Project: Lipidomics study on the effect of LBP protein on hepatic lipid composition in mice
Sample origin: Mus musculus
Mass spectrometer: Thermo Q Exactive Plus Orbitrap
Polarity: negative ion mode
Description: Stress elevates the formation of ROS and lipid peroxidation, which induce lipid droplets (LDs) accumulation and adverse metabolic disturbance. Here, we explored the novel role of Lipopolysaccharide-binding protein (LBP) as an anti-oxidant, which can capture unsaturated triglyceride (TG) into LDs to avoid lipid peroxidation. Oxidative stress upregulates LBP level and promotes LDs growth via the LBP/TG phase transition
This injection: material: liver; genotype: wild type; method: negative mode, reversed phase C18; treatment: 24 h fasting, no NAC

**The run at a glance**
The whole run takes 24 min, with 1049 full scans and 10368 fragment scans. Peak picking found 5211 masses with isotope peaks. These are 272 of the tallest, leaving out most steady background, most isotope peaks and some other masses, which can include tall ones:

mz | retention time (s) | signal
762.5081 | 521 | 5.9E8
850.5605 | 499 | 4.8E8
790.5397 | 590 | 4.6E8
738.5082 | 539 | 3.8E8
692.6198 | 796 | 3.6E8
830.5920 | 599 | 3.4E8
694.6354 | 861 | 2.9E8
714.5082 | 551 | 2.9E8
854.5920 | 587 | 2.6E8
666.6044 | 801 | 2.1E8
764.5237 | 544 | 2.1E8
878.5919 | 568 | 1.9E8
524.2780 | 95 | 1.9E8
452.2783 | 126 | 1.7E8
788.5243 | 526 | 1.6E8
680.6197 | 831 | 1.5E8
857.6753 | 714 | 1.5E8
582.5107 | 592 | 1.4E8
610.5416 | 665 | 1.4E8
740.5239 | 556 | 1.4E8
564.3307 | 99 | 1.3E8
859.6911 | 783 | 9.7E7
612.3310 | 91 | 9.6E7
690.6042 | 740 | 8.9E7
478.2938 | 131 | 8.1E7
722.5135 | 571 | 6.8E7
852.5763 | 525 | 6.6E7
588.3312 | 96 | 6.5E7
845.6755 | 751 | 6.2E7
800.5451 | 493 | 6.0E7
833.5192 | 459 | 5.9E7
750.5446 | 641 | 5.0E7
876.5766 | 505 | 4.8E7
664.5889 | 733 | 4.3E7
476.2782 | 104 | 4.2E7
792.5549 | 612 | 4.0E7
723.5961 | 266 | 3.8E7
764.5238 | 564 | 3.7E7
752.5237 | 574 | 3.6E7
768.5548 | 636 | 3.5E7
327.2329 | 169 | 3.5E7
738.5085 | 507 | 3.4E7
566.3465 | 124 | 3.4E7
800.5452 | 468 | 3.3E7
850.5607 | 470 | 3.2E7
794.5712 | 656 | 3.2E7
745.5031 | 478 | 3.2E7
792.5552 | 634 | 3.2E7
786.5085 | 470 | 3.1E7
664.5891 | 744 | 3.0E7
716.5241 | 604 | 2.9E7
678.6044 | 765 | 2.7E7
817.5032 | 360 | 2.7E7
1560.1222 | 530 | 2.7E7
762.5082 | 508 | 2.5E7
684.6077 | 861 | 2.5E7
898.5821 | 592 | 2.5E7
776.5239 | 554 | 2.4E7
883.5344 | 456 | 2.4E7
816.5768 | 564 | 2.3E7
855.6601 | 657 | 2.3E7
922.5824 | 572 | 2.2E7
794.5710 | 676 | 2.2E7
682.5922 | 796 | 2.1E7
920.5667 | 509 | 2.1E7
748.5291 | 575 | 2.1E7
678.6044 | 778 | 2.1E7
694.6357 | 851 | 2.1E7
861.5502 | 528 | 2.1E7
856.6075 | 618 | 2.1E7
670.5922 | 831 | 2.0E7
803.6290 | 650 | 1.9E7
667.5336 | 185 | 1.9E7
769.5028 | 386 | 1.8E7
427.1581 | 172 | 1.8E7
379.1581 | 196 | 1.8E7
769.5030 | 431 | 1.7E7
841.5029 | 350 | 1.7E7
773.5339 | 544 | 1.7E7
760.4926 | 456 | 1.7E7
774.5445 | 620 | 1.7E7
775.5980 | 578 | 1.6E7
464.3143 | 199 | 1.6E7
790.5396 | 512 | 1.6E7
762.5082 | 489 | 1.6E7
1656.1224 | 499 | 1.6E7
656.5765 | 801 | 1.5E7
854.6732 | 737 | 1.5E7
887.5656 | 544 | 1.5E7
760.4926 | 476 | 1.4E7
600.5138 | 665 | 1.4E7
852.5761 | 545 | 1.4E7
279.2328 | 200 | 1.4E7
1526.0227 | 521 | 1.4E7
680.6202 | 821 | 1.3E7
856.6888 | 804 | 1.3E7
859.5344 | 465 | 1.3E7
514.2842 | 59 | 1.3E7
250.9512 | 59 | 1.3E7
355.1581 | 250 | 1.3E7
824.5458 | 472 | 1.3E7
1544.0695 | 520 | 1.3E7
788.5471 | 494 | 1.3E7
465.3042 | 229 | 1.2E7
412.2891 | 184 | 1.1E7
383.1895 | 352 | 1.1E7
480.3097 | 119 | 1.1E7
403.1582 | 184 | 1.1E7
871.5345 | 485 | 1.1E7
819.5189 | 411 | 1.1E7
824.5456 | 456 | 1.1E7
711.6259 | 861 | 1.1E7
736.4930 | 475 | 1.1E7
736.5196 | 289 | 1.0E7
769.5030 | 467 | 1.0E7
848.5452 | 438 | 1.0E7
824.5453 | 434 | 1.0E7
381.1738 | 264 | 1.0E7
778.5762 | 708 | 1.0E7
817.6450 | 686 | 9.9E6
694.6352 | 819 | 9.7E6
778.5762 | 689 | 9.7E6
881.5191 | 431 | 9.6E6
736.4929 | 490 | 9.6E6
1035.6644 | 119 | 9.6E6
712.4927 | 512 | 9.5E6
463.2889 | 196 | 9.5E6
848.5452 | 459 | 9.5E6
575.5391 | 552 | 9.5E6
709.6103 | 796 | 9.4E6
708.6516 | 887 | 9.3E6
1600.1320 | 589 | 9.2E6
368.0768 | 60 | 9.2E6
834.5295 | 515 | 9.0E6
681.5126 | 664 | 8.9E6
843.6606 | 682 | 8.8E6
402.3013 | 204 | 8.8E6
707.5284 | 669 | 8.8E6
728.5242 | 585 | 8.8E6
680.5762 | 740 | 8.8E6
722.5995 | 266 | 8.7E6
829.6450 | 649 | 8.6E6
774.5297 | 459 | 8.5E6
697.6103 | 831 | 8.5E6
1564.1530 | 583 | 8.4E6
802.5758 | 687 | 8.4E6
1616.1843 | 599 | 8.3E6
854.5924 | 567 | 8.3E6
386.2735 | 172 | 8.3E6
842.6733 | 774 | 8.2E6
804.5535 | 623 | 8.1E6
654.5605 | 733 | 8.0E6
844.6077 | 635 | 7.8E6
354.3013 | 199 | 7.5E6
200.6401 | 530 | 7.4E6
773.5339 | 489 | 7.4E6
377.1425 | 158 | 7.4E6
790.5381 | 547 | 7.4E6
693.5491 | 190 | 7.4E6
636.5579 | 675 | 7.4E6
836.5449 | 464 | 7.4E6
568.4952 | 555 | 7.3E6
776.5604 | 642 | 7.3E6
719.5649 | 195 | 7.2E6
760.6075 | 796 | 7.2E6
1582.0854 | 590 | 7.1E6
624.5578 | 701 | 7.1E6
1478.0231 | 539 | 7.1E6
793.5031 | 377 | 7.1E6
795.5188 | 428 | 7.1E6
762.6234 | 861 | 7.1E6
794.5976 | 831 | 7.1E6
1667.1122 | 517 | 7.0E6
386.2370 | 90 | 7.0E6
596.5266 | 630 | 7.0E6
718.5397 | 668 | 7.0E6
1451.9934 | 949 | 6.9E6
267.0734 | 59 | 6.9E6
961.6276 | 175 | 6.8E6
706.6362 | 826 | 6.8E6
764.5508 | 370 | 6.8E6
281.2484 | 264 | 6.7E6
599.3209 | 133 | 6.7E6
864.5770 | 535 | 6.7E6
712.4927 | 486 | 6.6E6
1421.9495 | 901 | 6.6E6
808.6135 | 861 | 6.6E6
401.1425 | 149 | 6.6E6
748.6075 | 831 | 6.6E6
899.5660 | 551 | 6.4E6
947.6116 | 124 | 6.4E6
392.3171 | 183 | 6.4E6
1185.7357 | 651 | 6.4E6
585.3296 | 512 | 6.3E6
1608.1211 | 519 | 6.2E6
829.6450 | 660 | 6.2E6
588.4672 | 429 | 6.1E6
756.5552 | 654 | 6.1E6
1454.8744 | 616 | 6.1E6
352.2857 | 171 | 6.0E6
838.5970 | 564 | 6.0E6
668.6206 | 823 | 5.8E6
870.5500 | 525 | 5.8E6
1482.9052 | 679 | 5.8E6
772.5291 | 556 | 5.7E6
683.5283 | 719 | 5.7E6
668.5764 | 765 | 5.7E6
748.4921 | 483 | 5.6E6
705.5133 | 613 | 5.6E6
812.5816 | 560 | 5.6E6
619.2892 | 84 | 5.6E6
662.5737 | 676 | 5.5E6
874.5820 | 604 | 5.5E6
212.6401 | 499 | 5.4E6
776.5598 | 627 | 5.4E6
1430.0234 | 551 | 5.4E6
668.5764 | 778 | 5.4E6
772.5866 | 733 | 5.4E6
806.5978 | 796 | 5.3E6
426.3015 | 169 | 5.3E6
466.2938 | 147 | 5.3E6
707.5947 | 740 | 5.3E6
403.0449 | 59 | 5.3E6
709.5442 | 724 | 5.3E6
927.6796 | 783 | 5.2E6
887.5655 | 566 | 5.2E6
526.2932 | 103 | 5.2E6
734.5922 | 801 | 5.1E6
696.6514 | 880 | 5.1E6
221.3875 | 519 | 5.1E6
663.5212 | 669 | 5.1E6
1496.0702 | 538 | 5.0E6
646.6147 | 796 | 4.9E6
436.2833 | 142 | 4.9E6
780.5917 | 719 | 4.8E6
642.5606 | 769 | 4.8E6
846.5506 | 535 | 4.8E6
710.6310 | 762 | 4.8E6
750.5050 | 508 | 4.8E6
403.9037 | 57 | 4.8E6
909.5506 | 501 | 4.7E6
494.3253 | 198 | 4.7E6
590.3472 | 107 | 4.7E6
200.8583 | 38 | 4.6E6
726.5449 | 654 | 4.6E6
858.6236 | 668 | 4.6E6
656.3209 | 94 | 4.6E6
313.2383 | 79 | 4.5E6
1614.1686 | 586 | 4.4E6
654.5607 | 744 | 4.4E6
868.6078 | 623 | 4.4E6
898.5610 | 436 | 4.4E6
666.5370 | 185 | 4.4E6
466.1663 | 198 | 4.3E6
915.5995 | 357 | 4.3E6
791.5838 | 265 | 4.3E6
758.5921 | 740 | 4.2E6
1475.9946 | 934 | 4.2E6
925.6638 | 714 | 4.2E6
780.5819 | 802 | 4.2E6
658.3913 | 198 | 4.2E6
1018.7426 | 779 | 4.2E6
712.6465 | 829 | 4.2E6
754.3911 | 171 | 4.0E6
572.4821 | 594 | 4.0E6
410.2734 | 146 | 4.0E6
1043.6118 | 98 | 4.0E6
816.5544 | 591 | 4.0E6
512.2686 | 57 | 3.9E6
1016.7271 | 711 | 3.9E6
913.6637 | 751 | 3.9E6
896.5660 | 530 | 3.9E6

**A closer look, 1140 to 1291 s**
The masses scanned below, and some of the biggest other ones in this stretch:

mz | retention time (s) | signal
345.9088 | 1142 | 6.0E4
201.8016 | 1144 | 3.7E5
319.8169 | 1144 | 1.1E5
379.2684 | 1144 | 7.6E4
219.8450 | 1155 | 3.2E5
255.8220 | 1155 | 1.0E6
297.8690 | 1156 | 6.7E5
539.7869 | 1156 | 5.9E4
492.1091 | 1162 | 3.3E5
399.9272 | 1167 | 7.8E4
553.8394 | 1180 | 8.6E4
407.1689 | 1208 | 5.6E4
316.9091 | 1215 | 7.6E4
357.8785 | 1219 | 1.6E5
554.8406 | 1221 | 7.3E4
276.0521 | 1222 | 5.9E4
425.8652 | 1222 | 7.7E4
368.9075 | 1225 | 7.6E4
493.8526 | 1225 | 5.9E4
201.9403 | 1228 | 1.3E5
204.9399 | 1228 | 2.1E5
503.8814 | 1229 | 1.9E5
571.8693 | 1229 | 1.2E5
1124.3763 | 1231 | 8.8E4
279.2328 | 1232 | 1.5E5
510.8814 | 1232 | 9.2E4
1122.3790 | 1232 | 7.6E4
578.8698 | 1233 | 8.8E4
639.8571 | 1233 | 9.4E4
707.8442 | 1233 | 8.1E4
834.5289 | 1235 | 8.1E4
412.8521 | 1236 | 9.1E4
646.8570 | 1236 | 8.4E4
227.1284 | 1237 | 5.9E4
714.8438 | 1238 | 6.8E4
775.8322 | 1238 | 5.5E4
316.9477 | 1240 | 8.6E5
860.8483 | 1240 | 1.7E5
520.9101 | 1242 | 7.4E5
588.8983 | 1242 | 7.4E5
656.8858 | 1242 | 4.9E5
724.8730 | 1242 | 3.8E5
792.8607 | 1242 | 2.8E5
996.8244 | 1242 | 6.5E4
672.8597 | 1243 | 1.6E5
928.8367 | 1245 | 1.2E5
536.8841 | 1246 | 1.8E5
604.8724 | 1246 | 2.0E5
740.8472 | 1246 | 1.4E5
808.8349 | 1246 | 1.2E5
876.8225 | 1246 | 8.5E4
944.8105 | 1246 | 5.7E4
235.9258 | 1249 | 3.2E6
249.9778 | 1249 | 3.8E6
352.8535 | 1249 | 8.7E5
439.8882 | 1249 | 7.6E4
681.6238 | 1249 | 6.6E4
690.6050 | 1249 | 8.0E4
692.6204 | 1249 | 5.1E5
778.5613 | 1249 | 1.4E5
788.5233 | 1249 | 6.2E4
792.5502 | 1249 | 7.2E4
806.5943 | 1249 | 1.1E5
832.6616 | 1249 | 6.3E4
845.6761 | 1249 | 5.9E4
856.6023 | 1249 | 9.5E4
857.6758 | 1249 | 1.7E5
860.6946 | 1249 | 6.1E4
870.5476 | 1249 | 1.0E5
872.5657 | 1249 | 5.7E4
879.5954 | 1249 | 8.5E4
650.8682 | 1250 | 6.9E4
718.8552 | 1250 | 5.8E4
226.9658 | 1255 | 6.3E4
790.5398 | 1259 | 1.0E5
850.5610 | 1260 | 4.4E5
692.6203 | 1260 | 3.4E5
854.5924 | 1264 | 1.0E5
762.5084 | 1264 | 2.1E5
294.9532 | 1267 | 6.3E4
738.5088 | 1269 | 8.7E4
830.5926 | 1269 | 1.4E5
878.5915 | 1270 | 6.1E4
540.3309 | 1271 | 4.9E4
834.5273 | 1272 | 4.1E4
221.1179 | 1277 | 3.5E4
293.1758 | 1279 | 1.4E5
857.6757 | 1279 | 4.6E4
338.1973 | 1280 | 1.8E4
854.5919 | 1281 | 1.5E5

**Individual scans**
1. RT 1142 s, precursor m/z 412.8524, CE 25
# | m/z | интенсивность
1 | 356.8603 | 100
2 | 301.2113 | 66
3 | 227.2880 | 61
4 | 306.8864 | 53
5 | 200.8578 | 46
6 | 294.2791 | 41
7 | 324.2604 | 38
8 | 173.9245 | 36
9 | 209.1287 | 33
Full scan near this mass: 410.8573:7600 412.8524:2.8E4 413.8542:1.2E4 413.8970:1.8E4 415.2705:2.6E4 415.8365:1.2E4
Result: Likely inorganic or metal-containing ion. This scan alone may not settle the call.

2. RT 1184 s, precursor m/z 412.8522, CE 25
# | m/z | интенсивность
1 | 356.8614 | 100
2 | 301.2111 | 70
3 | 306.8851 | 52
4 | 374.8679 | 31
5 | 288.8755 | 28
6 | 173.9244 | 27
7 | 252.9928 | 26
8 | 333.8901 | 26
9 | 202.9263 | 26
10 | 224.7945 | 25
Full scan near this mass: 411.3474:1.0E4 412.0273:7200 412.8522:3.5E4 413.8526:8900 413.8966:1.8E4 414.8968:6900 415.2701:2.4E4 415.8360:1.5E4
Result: Likely inorganic or metal-containing ion.

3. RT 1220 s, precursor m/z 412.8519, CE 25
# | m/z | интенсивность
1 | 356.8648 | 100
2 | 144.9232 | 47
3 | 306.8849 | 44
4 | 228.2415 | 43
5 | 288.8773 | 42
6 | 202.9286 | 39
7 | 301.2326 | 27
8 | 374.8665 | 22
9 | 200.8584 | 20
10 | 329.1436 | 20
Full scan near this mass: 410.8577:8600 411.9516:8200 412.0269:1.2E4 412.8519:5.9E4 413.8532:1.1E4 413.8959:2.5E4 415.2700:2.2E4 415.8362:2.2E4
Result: Likely inorganic or metal-containing ion.

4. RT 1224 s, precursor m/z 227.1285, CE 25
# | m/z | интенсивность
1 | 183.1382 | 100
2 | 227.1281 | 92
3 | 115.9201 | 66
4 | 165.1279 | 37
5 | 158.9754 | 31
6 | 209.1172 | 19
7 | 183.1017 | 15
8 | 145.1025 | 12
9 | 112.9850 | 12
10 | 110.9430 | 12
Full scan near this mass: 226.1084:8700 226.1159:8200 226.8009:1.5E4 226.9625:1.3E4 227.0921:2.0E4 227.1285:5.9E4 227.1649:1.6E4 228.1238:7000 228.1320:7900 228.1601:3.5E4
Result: A weak lead: FA 12:2;O2, C12H20O4, [M-H]-. The spectrum may be mixed.
Peaks: 227.1281 = C12H19O4- (precursor); 209.1172 = C12H17O3-; 183.1382 = C11H19O2-; 183.1017 = C10H15O3-; 165.1279 = C11H17O-; 145.1025 = C11H13-

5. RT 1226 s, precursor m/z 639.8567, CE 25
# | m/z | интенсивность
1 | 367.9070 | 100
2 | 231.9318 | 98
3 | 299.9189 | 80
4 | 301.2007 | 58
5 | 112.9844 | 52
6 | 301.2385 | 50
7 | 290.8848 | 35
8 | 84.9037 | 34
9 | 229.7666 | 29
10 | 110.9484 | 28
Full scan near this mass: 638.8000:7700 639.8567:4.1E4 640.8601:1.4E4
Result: Likely inorganic or metal-containing ion.

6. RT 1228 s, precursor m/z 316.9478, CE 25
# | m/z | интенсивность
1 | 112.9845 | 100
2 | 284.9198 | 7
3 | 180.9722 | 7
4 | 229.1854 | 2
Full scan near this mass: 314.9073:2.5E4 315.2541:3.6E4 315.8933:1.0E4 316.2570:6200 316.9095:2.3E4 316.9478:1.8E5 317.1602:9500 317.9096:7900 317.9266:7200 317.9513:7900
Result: Reads as salt cluster ion (C5HO6F6Na2-).

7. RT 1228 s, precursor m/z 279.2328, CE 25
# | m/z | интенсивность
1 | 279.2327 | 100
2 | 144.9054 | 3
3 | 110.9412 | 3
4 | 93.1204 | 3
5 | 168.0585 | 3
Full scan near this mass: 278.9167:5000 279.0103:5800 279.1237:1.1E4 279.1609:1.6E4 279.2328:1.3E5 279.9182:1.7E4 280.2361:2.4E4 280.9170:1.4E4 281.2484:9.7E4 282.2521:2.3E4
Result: Tentative composition C18H31O2-. Possibly formed in the source.

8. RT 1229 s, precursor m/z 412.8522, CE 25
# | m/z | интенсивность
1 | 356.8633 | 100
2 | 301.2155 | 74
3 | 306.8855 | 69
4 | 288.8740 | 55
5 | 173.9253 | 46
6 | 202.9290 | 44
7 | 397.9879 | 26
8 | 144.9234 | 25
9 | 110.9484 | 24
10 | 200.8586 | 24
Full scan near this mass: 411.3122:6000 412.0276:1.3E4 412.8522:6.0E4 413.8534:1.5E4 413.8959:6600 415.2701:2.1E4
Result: Likely inorganic or metal-containing ion.

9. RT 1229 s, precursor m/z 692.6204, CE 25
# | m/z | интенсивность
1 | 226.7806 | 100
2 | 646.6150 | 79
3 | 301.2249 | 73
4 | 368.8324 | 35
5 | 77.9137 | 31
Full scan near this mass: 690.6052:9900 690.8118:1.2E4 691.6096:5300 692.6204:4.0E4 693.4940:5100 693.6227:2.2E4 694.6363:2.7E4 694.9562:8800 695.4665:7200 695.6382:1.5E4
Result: Tentative composition C43H82NO5-. Some main peaks are unassigned, so the spectrum may be mixed.

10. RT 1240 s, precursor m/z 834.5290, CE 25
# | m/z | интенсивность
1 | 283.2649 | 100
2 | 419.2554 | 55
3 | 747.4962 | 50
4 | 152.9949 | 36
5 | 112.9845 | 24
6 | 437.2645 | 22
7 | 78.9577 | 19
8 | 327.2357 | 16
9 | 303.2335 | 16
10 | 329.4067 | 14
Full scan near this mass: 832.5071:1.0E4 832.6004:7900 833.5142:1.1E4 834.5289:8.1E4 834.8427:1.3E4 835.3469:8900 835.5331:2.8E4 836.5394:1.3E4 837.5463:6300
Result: C46H77NO10P-; most likely C46H78NO10P as [M-H]-. No structure assigned.
Peaks: 747.4962 = C43H72O8P-; 419.2554 = C21H40O6P-; 303.2335 = C20H31O2-; 283.2649 = C18H35O2-; 152.9949 = C3H6O5P-

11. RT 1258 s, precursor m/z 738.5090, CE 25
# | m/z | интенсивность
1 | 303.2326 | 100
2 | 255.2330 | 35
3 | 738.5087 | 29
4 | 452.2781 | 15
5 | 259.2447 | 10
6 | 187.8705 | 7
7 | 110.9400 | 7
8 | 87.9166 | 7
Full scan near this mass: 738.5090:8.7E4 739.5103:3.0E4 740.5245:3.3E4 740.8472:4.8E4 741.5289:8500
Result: C41H73NO8P-; most likely C41H74NO8P as [M-H]-. No structure assigned. Class: Glycerophospholipids.
Peaks: 738.5087 = C41H73NO8P- (precursor); 452.2781 = C21H43NO7P-; 303.2326 = C20H31O2-; 255.2330 = C16H31O2-

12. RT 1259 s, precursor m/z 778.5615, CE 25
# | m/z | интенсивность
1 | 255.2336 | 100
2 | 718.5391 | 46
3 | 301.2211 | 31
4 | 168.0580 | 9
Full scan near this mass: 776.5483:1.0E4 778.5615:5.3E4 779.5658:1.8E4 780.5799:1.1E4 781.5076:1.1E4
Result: The ion is C41H81NO10P-. Class: Glycerophospholipids.
Peaks: 718.5391 = C39H77NO8P-; 255.2336 = C16H31O2-

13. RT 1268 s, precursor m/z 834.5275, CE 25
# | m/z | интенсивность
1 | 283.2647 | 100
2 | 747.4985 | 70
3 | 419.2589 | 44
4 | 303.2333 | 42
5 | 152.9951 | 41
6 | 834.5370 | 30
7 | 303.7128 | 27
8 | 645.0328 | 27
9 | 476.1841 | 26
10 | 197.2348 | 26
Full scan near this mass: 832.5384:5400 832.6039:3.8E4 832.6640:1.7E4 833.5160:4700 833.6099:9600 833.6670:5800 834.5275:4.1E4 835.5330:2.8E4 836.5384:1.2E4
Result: The ion is C46H77NO10P-. Class: Glycerophospholipids.
Peaks: 834.5370 = C46H77NO10P- (precursor); 476.1841 = C24H31NO7P-; 419.2589 = C28H35O3-; 303.2333 = C20H31O2-; 283.2647 = C18H35O2-; 152.9951 = C3H6O5P-

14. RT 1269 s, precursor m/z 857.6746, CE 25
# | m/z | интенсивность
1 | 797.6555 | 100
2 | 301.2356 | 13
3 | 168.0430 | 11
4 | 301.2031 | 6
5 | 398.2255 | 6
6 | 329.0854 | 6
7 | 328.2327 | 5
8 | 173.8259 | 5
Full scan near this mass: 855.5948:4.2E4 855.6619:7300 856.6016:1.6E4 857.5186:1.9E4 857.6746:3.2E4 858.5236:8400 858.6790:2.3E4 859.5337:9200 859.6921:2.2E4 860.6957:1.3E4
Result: Level 3: SM 42:2;O2 | C47H93N2O6P | [M+HCOO]-.
Peaks: 797.6555 = C46H90N2O6P-; 168.0430 = C4H11NO4P-

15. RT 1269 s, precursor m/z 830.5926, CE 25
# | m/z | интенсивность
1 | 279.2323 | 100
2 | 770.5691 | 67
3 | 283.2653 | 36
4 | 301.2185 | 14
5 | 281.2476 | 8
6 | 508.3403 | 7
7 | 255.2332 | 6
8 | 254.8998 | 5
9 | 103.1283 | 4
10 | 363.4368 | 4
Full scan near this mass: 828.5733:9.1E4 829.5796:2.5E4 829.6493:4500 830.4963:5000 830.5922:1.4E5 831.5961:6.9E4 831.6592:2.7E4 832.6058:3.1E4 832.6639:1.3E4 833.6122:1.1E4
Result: phosphatidylcholine; PC 18:0_18:2; C44H84NO8P; [M+HCOO]-.
Peaks: 770.5691 = C43H81NO8P-; 508.3403 = C25H51NO7P-; 281.2476 = C18H33O2-; 279.2323 = C18H31O2-; 255.2332 = C16H31O2-

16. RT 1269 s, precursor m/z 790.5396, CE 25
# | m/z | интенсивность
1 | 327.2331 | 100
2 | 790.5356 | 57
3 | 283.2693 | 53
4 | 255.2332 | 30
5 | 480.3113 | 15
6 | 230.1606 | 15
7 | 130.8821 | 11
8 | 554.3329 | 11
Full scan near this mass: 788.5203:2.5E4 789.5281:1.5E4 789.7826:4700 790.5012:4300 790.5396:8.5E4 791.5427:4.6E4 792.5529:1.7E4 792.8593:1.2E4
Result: C45H77NO8P-; most likely C45H78NO8P as [M-H]-. No structure assigned.
Peaks: 790.5356 = C45H77NO8P- (precursor); 480.3113 = C30H42NO4-; 327.2331 = C22H31O2-; 255.2332 = C16H31O2-

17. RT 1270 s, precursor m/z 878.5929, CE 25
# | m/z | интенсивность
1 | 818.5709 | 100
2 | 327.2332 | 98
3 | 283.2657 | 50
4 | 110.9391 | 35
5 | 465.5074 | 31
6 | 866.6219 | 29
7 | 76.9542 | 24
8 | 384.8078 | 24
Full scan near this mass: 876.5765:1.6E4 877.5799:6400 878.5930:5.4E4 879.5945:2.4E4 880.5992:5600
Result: Lipid: PC 18:0_22:6 (C48H84NO8P, [M+HCOO]-).
Peaks: 818.5709 = C47H81NO8P-; 327.2332 = C22H31O2-

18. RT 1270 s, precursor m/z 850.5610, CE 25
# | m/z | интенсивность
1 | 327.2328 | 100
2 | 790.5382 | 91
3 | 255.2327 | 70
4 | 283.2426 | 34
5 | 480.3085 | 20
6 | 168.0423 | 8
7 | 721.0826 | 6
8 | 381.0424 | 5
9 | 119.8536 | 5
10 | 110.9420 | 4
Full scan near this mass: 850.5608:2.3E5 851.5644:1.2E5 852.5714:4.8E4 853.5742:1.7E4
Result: Lipid: PC 16:0_22:6 (C46H80NO8P, [M+HCOO]-). Chain lengths come from the fragments; sn-positions and double-bond positions are open.
Peaks: 790.5382 = C45H77NO8P-; 480.3085 = C23H47NO7P-; 327.2328 = C22H31O2-; 283.2426 = C21H31-; 255.2327 = C16H31O2-; 168.0423 = C4H11NO4P-

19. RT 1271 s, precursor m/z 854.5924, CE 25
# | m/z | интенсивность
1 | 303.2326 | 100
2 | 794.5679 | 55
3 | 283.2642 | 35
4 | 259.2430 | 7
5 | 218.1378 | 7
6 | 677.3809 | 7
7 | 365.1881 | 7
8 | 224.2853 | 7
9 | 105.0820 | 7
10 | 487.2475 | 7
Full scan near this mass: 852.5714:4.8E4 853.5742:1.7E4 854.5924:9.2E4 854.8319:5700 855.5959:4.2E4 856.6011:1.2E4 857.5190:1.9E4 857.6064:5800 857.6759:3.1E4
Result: Lipid: PC 18:0_20:4 (C46H84NO8P, [M+HCOO]-).
Peaks: 794.5679 = C45H81NO8P-; 487.2475 = C24H40O8P-; 365.1881 = C20H30O4P-; 303.2326 = C20H31O2-; 283.2642 = C18H35O2-; 259.2430 = C19H31-

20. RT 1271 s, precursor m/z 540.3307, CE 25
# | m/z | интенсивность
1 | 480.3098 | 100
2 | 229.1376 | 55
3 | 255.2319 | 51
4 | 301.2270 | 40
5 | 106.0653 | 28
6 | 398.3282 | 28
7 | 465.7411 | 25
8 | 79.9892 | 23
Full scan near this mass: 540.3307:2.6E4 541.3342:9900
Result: Level 3: LPC 16:0 | C24H50NO7P | [M+HCOO]-. The spectrum gives chain length, not branching or attachment site.
Peaks: 480.3098 = C23H47NO7P-; 398.3282 = C23H44NO4-; 255.2319 = C16H31O2-; 106.0653 = C7H8N-

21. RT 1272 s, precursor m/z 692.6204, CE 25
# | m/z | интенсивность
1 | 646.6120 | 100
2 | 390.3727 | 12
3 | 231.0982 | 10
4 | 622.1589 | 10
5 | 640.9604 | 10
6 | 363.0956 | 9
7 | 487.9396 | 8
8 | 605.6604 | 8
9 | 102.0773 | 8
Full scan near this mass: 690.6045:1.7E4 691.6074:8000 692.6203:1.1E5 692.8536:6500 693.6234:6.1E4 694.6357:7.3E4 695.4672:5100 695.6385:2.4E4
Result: The ion is C43H82NO5-. Class: Sphingolipids.
Peaks: 646.6120 = C42H80NO3-; 390.3727 = C26H48NO-

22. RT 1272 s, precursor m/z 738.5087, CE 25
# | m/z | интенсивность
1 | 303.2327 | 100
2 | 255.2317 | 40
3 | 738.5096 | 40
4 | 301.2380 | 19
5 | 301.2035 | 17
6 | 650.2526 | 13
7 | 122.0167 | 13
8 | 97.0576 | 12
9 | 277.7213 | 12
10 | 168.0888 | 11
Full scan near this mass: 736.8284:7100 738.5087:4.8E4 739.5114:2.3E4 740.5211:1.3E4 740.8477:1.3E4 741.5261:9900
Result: C41H73NO8P-; most likely C41H74NO8P as [M-H]-. No structure assigned. Class: Glycerophospholipids.
Peaks: 738.5096 = C41H73NO8P- (precursor); 303.2327 = C20H31O2-; 301.2380 = C17H33O4-; 301.2035 = C19H27NO2-•

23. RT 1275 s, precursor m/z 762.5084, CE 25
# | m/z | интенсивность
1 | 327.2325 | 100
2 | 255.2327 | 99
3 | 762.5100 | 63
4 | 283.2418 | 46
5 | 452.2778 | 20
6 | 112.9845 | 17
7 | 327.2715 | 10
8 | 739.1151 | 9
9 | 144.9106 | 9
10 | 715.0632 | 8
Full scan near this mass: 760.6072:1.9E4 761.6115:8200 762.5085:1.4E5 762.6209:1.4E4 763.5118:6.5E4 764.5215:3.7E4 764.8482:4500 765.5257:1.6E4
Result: C43H73NO8P-; most likely C43H74NO8P as [M-H]-. No structure assigned.
Peaks: 762.5100 = C43H73NO8P- (precursor); 452.2778 = C21H43NO7P-; 327.2325 = C22H31O2-; 255.2327 = C16H31O2-

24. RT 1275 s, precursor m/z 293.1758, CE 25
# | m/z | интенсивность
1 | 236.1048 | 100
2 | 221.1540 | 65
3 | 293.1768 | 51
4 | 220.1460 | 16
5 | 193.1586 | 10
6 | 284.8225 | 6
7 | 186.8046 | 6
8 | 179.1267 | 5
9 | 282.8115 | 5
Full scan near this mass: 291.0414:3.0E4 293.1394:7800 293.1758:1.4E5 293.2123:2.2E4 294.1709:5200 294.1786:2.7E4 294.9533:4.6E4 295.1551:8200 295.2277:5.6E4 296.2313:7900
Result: C17H25O4-; most likely C17H26O4 as [M-H]-. No structure assigned.
Peaks: 293.1768 = C17H25O4- (precursor); 236.1048 = C13H16O4-•; 221.1540 = C14H21O2-; 220.1460 = C14H20O2-•; 193.1586 = C13H21O-
Structure candidates for C17H26O4 [M-H]-, most likely first: 0.36 CC(C)(C)C1=CC(O)(CCC(=O)O)C=C(C(C)(C)C)C1=O; 0.04 CCOC(=O)C1=CC(O)(C(C)(C)C)C(=O)C(C(C)(C)C)=C1; 0.04 (3,5-ditert-butyl-4-hydroxyphenyl) 3-hydroxypropanoate, CC(C)(C)c1cc(OC(=O)CCO)cc(C(C)(C)C)c1O; 0.56 none of these

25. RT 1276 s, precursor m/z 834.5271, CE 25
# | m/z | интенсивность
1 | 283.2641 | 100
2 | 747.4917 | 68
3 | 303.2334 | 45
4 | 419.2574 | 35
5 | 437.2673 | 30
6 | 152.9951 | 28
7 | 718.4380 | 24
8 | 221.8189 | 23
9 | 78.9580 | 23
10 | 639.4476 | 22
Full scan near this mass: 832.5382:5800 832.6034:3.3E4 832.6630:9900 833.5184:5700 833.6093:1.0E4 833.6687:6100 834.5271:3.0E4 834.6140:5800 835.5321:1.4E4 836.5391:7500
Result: The ion is C46H77NO10P-. Class: Glycerophospholipids.
Peaks: 718.4380 = C44H63O6P-•; 437.2673 = C21H42O7P-; 419.2574 = C21H40O6P-; 303.2334 = C20H31O2-; 283.2641 = C18H35O2-; 152.9951 = C3H6O5P-

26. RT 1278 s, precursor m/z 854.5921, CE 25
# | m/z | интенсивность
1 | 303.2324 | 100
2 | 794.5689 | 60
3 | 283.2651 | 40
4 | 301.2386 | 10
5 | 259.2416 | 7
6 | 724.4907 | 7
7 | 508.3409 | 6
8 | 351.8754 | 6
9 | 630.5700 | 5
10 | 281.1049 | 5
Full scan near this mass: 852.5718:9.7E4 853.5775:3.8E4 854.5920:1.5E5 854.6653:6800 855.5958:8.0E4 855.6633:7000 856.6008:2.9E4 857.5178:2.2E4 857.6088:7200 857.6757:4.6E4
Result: Fragments are those of a phosphatidylcholine. Mass fits PC 18:0_20:4, C46H84NO8P, as [M+HCOO]-. Double-bond positions are not determined.
Peaks: 794.5689 = C45H81NO8P-; 724.4907 = C40H71NO8P-; 508.3409 = C25H51NO7P-; 303.2324 = C20H31O2-; 301.2386 = C17H33O4-

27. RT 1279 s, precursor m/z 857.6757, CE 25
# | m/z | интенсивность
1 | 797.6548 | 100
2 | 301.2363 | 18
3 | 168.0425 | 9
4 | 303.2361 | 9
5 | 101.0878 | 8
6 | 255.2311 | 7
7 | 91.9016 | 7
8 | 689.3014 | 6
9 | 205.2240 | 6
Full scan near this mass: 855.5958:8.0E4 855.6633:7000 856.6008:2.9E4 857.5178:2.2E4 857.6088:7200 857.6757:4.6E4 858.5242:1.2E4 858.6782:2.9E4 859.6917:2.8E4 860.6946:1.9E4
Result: Lipid: SM 42:2;O2 (C47H93N2O6P, [M+HCOO]-).
Peaks: 797.6548 = C46H90N2O6P-; 168.0425 = C4H11NO4P-

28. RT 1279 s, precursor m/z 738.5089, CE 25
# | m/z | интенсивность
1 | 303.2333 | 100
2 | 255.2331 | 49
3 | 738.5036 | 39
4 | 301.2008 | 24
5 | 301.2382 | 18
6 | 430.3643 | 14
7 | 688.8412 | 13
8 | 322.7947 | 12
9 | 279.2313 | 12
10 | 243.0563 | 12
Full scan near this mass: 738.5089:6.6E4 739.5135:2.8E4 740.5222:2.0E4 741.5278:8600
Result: C41H73NO8P-; most likely C41H74NO8P as [M-H]-. No structure assigned. Class: Glycerophospholipids.
Peaks: 738.5036 = C41H73NO8P- (precursor); 303.2333 = C20H31O2-; 301.2382 = C17H33O4-; 301.2008 = C16H29O5-; 255.2331 = C16H31O2-

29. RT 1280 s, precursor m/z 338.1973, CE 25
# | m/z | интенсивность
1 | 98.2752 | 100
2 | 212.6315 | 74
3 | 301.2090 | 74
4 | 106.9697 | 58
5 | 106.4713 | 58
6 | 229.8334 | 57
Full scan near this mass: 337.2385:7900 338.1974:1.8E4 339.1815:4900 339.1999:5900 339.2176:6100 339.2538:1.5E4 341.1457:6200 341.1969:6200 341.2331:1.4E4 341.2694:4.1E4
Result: Tentative composition C18H28NO5-. Some main peaks are unassigned, so the spectrum may be mixed.

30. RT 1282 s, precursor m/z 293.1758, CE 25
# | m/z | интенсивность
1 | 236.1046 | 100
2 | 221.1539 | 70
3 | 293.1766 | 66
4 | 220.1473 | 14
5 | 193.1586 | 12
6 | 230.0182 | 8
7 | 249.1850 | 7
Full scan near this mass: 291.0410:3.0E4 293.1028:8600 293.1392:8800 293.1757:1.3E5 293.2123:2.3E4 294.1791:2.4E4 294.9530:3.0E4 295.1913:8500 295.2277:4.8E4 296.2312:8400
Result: C17H25O4-; most likely C17H26O4 as [M-H]-. No structure assigned.
Peaks: 293.1766 = C17H25O4- (precursor); 249.1850 = C16H25O2-; 236.1046 = C13H16O4-•; 221.1539 = C14H21O2-; 220.1473 = C14H20O2-•; 193.1586 = C13H21O-
Structure candidates for C17H26O4 [M-H]-, most likely first: 0.36 CC(C)(C)C1=CC(O)(CCC(=O)O)C=C(C(C)(C)C)C1=O; 0.04 CCOC(=O)C1=CC(O)(C(C)(C)C)C(=O)C(C(C)(C)C)=C1; 0.04 (3,5-ditert-butyl-4-hydroxyphenyl) 3-hydroxypropanoate, CC(C)(C)c1cc(OC(=O)CCO)cc(C(C)(C)C)c1O; 0.56 none of these

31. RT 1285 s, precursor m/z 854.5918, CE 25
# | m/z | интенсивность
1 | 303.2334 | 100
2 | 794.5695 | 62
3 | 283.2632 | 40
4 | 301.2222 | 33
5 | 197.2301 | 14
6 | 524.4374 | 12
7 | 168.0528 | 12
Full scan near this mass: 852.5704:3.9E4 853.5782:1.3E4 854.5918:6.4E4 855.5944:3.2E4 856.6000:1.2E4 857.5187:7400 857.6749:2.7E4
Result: Level 3: PC 18:0_20:4 | C46H84NO8P | [M+HCOO]-.
Peaks: 794.5695 = C45H81NO8P-; 303.2334 = C20H31O2-; 283.2632 = C18H35O2-

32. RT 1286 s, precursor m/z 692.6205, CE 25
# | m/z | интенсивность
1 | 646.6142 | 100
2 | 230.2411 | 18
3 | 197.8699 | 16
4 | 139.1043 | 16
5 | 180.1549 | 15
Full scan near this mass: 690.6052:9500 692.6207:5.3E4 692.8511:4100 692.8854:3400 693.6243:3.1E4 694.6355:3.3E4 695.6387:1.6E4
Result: The ion is C43H82NO5-. Class: Sphingolipids.
Peaks: 646.6142 = C42H80NO3-

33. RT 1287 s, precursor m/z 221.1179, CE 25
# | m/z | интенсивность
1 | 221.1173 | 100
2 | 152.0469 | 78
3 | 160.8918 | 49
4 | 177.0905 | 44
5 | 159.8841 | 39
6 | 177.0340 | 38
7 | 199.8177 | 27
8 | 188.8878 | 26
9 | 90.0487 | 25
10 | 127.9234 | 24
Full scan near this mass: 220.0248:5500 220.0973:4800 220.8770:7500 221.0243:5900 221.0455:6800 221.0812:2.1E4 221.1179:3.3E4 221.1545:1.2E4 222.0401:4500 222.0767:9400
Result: Tentative composition C13H17O3-. This scan alone may not settle the call. The spectrum may be mixed.

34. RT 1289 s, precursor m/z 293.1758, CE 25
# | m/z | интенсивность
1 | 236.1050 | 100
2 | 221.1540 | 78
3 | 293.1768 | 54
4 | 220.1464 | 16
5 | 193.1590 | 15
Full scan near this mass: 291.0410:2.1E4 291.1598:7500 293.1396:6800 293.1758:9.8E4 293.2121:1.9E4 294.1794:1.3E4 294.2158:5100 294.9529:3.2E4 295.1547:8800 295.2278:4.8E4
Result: C17H25O4-; most likely C17H26O4 as [M-H]-. No structure assigned.
Peaks: 293.1768 = C17H25O4- (precursor); 236.1050 = C13H16O4-•; 221.1540 = C14H21O2-; 220.1464 = C14H20O2-•; 193.1590 = C13H21O-
Structure candidates for C17H26O4 [M-H]-, most likely first: 0.37 CC(C)(C)C1=CC(O)(CCC(=O)O)C=C(C(C)(C)C)C1=O; 0.04 CCOC(=O)C1=CC(O)(C(C)(C)C)C(=O)C(C(C)(C)C)=C1; 0.04 (3,5-ditert-butyl-4-hydroxyphenyl) 3-hydroxypropanoate, CC(C)(C)c1cc(OC(=O)CCO)cc(C(C)(C)C)c1O; 0.55 none of these

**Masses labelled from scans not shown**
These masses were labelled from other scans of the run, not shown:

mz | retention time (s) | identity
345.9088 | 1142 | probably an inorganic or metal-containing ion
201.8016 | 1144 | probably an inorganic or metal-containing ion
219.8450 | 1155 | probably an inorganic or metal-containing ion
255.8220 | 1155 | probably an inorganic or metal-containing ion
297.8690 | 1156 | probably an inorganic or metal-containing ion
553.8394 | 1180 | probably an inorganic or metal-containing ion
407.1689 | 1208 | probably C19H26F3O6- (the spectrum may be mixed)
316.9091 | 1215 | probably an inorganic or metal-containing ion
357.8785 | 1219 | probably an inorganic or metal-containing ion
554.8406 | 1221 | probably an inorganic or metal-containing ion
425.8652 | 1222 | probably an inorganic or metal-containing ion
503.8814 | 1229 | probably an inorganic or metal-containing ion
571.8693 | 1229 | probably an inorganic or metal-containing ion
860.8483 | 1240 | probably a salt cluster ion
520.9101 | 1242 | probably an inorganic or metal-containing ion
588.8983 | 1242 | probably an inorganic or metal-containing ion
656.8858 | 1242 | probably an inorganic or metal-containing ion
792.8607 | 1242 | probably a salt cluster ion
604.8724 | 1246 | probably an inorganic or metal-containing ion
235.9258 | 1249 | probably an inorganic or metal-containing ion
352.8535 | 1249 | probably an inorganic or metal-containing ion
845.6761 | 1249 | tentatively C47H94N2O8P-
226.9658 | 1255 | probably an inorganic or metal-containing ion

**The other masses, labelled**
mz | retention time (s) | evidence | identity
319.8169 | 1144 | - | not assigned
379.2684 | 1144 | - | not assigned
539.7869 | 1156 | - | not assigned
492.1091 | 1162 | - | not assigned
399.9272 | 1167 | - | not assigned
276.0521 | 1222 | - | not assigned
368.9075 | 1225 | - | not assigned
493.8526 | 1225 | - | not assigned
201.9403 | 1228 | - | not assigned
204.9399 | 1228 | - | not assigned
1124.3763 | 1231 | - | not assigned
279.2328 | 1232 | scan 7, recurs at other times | tentatively C18H31O2- (perhaps background, or a peak's tail)
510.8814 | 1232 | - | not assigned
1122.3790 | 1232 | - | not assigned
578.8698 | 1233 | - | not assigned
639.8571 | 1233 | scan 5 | probably an inorganic or metal-containing ion
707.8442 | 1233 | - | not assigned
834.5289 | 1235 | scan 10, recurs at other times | probably C46H78NO10P [M-H]- (perhaps background, or a peak's tail)
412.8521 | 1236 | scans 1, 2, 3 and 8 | probably an inorganic or metal-containing ion
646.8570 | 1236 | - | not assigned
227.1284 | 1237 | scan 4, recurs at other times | tentatively FA 12:2;O2, C12H20O4 [M-H]- (the spectrum may be mixed) (perhaps background, or a peak's tail)
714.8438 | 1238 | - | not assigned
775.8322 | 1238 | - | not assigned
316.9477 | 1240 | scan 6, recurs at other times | probably a salt cluster ion (perhaps background, or a peak's tail)
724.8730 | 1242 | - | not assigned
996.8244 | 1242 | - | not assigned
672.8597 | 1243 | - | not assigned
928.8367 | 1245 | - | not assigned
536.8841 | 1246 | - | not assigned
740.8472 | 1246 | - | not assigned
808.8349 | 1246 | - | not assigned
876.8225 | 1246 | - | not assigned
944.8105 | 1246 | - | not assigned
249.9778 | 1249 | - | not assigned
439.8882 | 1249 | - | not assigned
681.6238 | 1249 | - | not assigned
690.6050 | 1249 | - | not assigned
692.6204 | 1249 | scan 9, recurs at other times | tentatively C43H82NO5- (the spectrum may be mixed) (perhaps background, or a peak's tail)
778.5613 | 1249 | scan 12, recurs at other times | C41H81NO10P- (perhaps background, or a peak's tail)
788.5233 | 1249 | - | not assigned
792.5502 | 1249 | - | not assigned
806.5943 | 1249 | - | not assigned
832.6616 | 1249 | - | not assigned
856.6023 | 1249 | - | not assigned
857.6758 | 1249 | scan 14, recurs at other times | SM 42:2;O2, C47H93N2O6P [M+HCOO]- (perhaps background, or a peak's tail)
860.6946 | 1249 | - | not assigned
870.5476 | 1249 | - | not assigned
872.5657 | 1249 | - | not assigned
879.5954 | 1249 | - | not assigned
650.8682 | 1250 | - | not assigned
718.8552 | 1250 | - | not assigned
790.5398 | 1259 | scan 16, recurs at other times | probably C45H78NO8P [M-H]- (perhaps background, or a peak's tail)
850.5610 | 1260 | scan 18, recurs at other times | PC 16:0_22:6, C46H80NO8P [M+HCOO]- (perhaps background, or a peak's tail)
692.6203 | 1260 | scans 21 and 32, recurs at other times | C43H82NO5- (perhaps background, or a peak's tail)
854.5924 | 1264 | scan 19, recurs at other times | PC 18:0_20:4, C46H84NO8P [M+HCOO]- (perhaps background, or a peak's tail)
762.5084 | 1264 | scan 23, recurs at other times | probably C43H74NO8P [M-H]- (perhaps background, or a peak's tail)
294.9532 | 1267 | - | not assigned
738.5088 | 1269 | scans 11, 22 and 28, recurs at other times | probably C41H74NO8P [M-H]- (perhaps background, or a peak's tail)
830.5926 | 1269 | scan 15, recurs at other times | PC 18:0_18:2, C44H84NO8P [M+HCOO]- (perhaps background, or a peak's tail)
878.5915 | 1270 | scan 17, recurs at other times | PC 18:0_22:6, C48H84NO8P [M+HCOO]- (perhaps background, or a peak's tail)
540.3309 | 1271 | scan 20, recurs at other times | LPC 16:0, C24H50NO7P [M+HCOO]- (perhaps background, or a peak's tail)
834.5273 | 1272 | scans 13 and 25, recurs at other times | C46H77NO10P- (perhaps background, or a peak's tail)
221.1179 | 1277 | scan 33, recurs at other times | tentatively C13H17O3- (the spectrum may be mixed) (perhaps background, or a peak's tail)
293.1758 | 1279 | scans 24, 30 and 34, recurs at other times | probably C17H26O4 [M-H]- (perhaps background, or a peak's tail)
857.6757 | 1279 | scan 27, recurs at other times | SM 42:2;O2, C47H93N2O6P [M+HCOO]- (perhaps background, or a peak's tail)
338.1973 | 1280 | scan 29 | tentatively C18H28NO5- (the spectrum may be mixed)
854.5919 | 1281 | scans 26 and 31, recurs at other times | PC 18:0_20:4, C46H84NO8P [M+HCOO]- (perhaps background, or a peak's tail)